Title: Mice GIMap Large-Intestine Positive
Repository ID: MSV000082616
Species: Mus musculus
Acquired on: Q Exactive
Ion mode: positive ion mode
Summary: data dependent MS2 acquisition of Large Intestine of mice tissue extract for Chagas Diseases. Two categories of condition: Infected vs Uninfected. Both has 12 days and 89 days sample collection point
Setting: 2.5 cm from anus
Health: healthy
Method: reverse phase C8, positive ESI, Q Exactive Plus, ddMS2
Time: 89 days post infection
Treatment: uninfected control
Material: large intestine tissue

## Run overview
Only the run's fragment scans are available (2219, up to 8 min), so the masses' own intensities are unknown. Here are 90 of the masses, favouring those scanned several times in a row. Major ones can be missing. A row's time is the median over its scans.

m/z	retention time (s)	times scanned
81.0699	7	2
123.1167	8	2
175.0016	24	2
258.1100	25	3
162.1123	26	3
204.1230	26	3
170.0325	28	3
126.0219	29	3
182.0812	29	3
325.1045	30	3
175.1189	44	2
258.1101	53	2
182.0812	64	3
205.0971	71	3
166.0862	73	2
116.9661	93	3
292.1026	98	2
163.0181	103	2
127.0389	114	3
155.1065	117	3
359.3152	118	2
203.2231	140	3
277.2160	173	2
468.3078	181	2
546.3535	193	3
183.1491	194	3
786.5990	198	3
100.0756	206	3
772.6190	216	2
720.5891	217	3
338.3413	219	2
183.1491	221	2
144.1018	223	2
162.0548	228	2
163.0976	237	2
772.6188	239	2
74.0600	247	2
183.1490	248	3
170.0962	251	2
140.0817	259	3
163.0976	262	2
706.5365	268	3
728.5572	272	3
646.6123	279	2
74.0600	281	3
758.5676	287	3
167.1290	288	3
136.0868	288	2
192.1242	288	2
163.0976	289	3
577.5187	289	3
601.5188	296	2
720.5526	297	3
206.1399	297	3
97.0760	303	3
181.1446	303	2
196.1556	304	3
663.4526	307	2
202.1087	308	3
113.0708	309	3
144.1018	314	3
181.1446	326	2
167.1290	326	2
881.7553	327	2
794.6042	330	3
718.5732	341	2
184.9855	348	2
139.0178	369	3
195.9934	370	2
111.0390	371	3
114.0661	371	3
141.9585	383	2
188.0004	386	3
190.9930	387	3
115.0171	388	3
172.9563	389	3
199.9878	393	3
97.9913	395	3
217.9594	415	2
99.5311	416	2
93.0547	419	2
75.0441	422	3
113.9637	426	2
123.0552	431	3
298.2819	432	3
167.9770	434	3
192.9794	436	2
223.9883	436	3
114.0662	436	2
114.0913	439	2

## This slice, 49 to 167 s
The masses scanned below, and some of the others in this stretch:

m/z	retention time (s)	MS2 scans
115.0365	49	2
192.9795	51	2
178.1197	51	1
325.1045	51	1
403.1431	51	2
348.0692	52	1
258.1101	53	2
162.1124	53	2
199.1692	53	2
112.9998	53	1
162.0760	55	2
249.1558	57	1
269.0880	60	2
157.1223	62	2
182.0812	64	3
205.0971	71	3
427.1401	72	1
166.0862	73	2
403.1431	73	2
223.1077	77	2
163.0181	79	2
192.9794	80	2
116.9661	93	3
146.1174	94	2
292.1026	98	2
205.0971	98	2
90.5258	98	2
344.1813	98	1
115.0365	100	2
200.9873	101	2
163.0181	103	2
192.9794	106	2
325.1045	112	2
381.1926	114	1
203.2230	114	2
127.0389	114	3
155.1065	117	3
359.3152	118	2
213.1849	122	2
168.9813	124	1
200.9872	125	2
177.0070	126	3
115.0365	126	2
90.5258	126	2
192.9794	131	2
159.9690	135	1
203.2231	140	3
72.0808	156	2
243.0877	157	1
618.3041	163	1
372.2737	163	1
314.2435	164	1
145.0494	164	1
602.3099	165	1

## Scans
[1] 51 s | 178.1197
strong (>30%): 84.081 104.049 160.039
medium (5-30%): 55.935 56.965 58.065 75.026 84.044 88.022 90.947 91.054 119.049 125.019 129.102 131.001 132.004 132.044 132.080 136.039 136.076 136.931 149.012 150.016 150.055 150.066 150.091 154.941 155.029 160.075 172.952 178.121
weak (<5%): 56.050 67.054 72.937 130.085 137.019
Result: Small ions: 132.080 C9H10N+, 129.102 C6H13N2O+, 104.049 C7H6N+, 84.081 C5H10N+, 84.044 C4H6NO+, 58.065 C3H8N+. No confident formula. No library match.

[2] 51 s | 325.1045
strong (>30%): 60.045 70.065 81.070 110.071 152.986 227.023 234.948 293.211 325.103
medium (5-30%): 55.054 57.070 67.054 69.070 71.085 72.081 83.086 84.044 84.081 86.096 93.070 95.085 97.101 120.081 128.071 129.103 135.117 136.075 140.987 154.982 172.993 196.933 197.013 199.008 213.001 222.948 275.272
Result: Small ions: 136.075 C8H10NO+, 135.117 C10H15+, 129.103 C6H13N2O+, 128.071 C6H10NO2+, 120.081 C8H10N+, 110.071 C5H8N3+, 97.101 C7H13+, 95.085 C7H11+, 93.070 C7H9+, 86.096 C5H12N+, 84.081 C5H10N+, 84.044 C4H6NO+, 83.086 C6H11+, 81.070 C6H9+, 72.081 C4H10N+, 71.085 C5H11+, 70.065 C4H8N+, 69.070 C5H9+, 67.054 C5H7+, 60.045 C2H6NO+, 57.070 C4H9+, 55.054 C4H7+. No confident formula. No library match.

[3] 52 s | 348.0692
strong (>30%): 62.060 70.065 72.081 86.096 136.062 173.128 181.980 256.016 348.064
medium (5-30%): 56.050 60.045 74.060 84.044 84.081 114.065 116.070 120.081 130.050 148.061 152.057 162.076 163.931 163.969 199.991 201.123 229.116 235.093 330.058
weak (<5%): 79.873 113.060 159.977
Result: Tentatively adenosine 5'-monophosphate, Nc1ncnc2c1ncn2C1OC(COP(=O)(O)O)C(O)C1O (C10H14N5O7P, [M+H]+). A better scan would help confirm this. (p = 0.65).
Peak formulas, by exact mass:
- 56.050 C3H6N+
- 60.045 C2H6NO+
- 62.060 C2H8NO+
- 70.065 C4H8N+
- 72.081 C4H10N+
- 74.060 C3H8NO+
- 84.044 C4H6NO+
- 84.081 C5H10N+
- 86.096 C5H12N+
- 113.060 C6H9O2+
- 114.065 C4H8N3O+
- 116.070 C5H10NO2+
- 120.081 C8H10N+
- 130.050 C5H8NO3+
- 136.062 C5H6N5+
- 148.061 C5H10NO4+
- 162.076 C6H12NO4+
Candidates for C10H14N5O7P [M+H]+, with the chance of each:
- adenosine 5'-monophosphate, Nc1ncnc2c1ncn2C1OC(COP(=O)(O)O)C(O)C1O 0.65
- 2'-Adenylic acid, Nc1ncnc2c1ncn2C1OC(CO)C(O)C1OP(=O)(O)O 0.03
- none of these 0.32

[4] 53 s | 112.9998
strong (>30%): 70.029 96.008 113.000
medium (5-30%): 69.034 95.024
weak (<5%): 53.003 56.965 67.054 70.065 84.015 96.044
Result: No confident formula. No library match.

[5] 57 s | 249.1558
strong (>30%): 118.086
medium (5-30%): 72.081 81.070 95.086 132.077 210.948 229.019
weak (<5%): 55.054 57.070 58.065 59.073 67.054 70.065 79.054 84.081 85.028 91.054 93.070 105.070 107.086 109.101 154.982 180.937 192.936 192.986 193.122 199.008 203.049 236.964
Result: Small ions: 118.086 C5H12NO2+, 95.086 C7H11+, 81.070 C6H9+, 72.081 C4H10N+. Formula candidates: C9H21N4O4+ 0.13. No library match.

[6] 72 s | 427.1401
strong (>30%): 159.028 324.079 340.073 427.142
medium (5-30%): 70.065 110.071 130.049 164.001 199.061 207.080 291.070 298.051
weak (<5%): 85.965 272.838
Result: Small ions: 130.049 C5H8NO3+, 110.071 C5H8N3+, 70.065 C4H8N+. No confident formula. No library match.

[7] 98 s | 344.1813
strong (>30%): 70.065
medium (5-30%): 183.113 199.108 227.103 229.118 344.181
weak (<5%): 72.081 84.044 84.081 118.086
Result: Likely Pro-Glu-Val, CC(C)C(NC(=O)C(CCC(=O)O)NC(=O)C1CCCN1)C(=O)O or a close isomer (C15H25N3O6, [M+H]+). (p = 0.77). Likely class: Carboxylic acids and derivatives.
Peak formulas, by exact mass:
- 70.065 C4H8N+
- 72.081 C4H10N+
- 84.044 C4H6NO+
- 183.113 C9H15N2O2+
- 199.108 C9H15N2O3+
- 227.103 C10H15N2O4+
- 229.118 C10H17N2O4+
- 344.181 C15H26N3O6+ precursor

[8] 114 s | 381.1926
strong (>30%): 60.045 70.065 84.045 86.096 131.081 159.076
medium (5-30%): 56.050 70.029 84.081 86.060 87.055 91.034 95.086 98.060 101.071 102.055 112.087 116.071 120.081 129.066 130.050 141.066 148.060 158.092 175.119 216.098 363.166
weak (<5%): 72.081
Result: Small ions: 159.076 C6H11N2O3+, 158.092 C6H12N3O2+, 141.066 C6H9N2O2+, 131.081 C5H11N2O2+, 130.050 C5H8NO3+, 129.066 C5H9N2O2+, 120.081 C8H10N+, 116.071 C5H10NO2+, 112.087 C5H10N3+, 102.055 C4H8NO2+, 101.071 C4H9N2O+, 98.060 C5H8NO+, 95.086 C7H11+, 87.055 C3H7N2O+, 86.096 C5H12N+, 86.060 C4H8NO+, 84.081 C5H10N+, 84.045 C4H6NO+, 70.065 C4H8N+, 70.029 C3H4NO+, 60.045 C2H6NO+, 56.050 C3H6N+. No confident formula. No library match.

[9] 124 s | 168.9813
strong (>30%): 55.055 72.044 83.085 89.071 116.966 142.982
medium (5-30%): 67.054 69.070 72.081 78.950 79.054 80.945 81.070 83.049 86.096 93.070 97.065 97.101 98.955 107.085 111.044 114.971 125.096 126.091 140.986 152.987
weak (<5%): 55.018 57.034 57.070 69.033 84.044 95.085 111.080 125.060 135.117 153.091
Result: Precursor loses CO to 140.986. No confident formula. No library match.

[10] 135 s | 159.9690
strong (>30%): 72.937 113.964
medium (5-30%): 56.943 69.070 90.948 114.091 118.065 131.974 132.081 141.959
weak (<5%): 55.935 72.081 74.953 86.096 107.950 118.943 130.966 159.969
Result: Reads as inorganic or metal-containing ion. (p = 0.80)

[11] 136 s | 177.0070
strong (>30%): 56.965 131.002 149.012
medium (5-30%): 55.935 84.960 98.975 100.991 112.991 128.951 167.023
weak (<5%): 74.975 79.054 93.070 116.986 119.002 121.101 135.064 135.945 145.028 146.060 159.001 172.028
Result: Reads as calcium adduct ion (CaC4H9O5+). (p = 0.95)

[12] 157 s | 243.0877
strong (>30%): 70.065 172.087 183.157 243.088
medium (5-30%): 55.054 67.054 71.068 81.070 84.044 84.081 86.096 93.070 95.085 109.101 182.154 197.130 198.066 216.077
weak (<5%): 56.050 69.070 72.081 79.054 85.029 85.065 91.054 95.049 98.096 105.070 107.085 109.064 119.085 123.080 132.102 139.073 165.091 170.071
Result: The ion is C12H11N4O2+. A better scan would help confirm this.

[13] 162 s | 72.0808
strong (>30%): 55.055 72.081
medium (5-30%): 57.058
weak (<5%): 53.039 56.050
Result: The ion is C4H10N+. (p = 1.00).
Peak formulas, by exact mass:
- 55.055 C4H7+ (loss of NH3)
- 72.081 C4H10N+ precursor

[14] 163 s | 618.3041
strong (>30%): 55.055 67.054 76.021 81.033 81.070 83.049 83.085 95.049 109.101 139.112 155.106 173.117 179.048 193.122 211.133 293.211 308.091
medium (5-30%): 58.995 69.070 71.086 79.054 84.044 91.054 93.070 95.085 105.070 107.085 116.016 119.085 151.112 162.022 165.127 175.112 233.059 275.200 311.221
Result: Small ions: 173.117 C9H17O3+, 165.127 C11H17O+, 155.106 C9H15O2+, 151.112 C10H15O+, 139.112 C9H15O+, 119.085 C9H11+, 109.101 C8H13+, 107.085 C8H11+, 105.070 C8H9+, 95.085 C7H11+, 95.049 C6H7O+, 93.070 C7H9+, 91.054 C7H7+, 84.044 C4H6NO+, 83.085 C6H11+, 83.049 C5H7O+, 81.070 C6H9+, 81.033 C5H5O+, 79.054 C6H7+, 71.086 C5H11+, 69.070 C5H9+, 67.054 C5H7+, 55.055 C4H7+. Formula candidates: C28H48N3O10S+ 0.15. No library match.

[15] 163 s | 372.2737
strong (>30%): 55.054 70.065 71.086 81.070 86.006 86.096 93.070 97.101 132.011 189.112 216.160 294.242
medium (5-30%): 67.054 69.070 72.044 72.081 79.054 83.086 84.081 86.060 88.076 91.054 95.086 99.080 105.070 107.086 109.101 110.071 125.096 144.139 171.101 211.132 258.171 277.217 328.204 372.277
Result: Small ions: 171.101 C9H15O3+, 144.139 C8H18NO+, 125.096 C8H13O+, 110.071 C5H8N3+, 109.101 C8H13+, 107.086 C8H11+, 105.070 C8H9+, 99.080 C6H11O+, 97.101 C7H13+, 95.086 C7H11+, 93.070 C7H9+, 91.054 C7H7+, 88.076 C4H10NO+, 86.096 C5H12N+, 86.060 C4H8NO+, 84.081 C5H10N+, 83.086 C6H11+, 81.070 C6H9+, 79.054 C6H7+, 72.081 C4H10N+, 72.044 C3H6NO+, 71.086 C5H11+, 70.065 C4H8N+, 69.070 C5H9+, 67.054 C5H7+, 55.054 C4H7+. No confident formula. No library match.

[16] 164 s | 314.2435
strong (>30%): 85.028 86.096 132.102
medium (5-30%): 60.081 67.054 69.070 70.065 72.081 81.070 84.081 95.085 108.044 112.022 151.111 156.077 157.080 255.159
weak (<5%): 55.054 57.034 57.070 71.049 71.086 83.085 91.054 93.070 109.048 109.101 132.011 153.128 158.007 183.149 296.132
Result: Best ion formula, uncertain: C16H32N3O3+. Another ion of the same compound would help confirm this. (p = 0.65).
Peak formulas, by exact mass:
- 60.081 C3H10N+
- 67.054 C5H7+
- 69.070 C5H9+
- 70.065 C4H8N+
- 71.086 C5H11+
- 72.081 C4H10N+
- 81.070 C6H9+
- 84.081 C5H10N+
- 85.028 C4H5O2+
- 86.096 C5H12N+
- 95.085 C7H11+
- 108.044 C6H6NO+
- 132.102 C6H14NO2+
- 151.111 C10H15O+
- 153.128 C10H17O+
- 156.077 C6H10N3O2+

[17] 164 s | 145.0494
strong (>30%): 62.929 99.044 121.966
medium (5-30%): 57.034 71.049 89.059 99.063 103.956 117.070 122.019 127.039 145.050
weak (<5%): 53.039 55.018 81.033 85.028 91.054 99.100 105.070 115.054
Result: The ion is C6H9O4+. Some main peaks are unassigned, so the spectrum may be mixed.

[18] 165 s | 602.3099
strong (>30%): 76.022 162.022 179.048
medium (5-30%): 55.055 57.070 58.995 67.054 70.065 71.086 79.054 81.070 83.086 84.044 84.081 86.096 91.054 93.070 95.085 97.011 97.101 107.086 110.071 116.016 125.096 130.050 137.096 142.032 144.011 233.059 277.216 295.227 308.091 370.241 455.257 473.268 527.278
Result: Ion C28H48N3O9S+, likely [M+H]+ of C28H47N3O9S; structure open. (p = 0.82).
Peak formulas, by exact mass:
- 55.055 C4H7+
- 57.070 C4H9+
- 58.995 C2H3S+
- 67.054 C5H7+
- 70.065 C4H8N+
- 71.086 C5H11+
- 76.022 C2H6NS+
- 79.054 C6H7+
- 81.070 C6H9+
- 83.086 C6H11+
- 84.044 C4H6NO+
- 84.081 C5H10N+
- 86.096 C5H12N+
- 91.054 C7H7+
- 93.070 C7H9+
- 95.085 C7H11+
- 97.011 C5H5S+
- 97.101 C7H13+
- 107.086 C8H11+
- 110.071 C5H8N3+
- 116.016 C4H6NOS+
- 125.096 C8H13O+
- 130.050 C5H8NO3+
- 137.096 C9H13O+
- 142.032 C6H8NOS+
- 144.011 C5H6NO2S+
- 162.022 C5H8NO3S+
- 277.216 C18H29O2+
- 295.227 C18H31O3+
- 370.241 C20H36NO3S+
- 455.257 C23H39N2O5S+
- 473.268 C23H41N2O6S+
- 527.278 C26H43N2O7S+ (loss of C2H5NO2)

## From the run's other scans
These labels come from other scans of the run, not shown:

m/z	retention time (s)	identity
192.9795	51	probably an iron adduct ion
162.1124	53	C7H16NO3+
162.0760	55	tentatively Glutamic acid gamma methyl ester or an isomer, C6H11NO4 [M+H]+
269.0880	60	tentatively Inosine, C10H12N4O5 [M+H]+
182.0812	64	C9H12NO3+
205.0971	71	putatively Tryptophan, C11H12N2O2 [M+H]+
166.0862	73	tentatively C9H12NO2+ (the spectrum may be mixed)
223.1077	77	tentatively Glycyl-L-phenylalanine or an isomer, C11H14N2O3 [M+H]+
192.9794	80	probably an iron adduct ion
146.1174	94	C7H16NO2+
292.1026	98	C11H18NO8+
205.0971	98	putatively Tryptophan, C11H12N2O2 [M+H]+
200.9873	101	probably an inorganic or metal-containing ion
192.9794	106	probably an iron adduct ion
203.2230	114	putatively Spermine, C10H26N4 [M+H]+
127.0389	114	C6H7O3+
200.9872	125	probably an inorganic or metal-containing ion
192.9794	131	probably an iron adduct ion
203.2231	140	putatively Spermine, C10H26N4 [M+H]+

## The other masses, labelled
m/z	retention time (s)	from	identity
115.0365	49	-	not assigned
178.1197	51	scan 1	not assigned
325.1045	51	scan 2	not assigned
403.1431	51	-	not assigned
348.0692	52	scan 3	tentatively adenosine 5'-monophosphate, C10H14N5O7P [M+H]+
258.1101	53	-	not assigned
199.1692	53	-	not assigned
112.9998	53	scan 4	not assigned
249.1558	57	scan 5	not assigned
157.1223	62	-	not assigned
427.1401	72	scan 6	not assigned
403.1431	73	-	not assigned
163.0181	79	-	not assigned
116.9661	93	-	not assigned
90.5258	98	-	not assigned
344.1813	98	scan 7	likely Pro-Glu-Val or an isomer, C15H25N3O6 [M+H]+
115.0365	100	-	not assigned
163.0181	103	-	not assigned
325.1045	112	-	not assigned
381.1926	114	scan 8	not assigned
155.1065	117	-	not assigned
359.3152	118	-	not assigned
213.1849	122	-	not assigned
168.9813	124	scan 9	not assigned
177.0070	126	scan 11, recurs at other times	probably a calcium adduct ion (perhaps background, or a peak's tail)
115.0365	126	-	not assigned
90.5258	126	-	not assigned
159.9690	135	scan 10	probably an inorganic or metal-containing ion
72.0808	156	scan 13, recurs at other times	C4H10N+ (perhaps background, or a peak's tail)
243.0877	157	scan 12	probably C12H11N4O2+
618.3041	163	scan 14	not assigned
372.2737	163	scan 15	not assigned
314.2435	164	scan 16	tentatively C16H32N3O3+
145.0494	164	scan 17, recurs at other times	probably C6H9O4+ (the spectrum may be mixed) (perhaps background, or a peak's tail)
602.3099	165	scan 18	probably C28H47N3O9S [M+H]+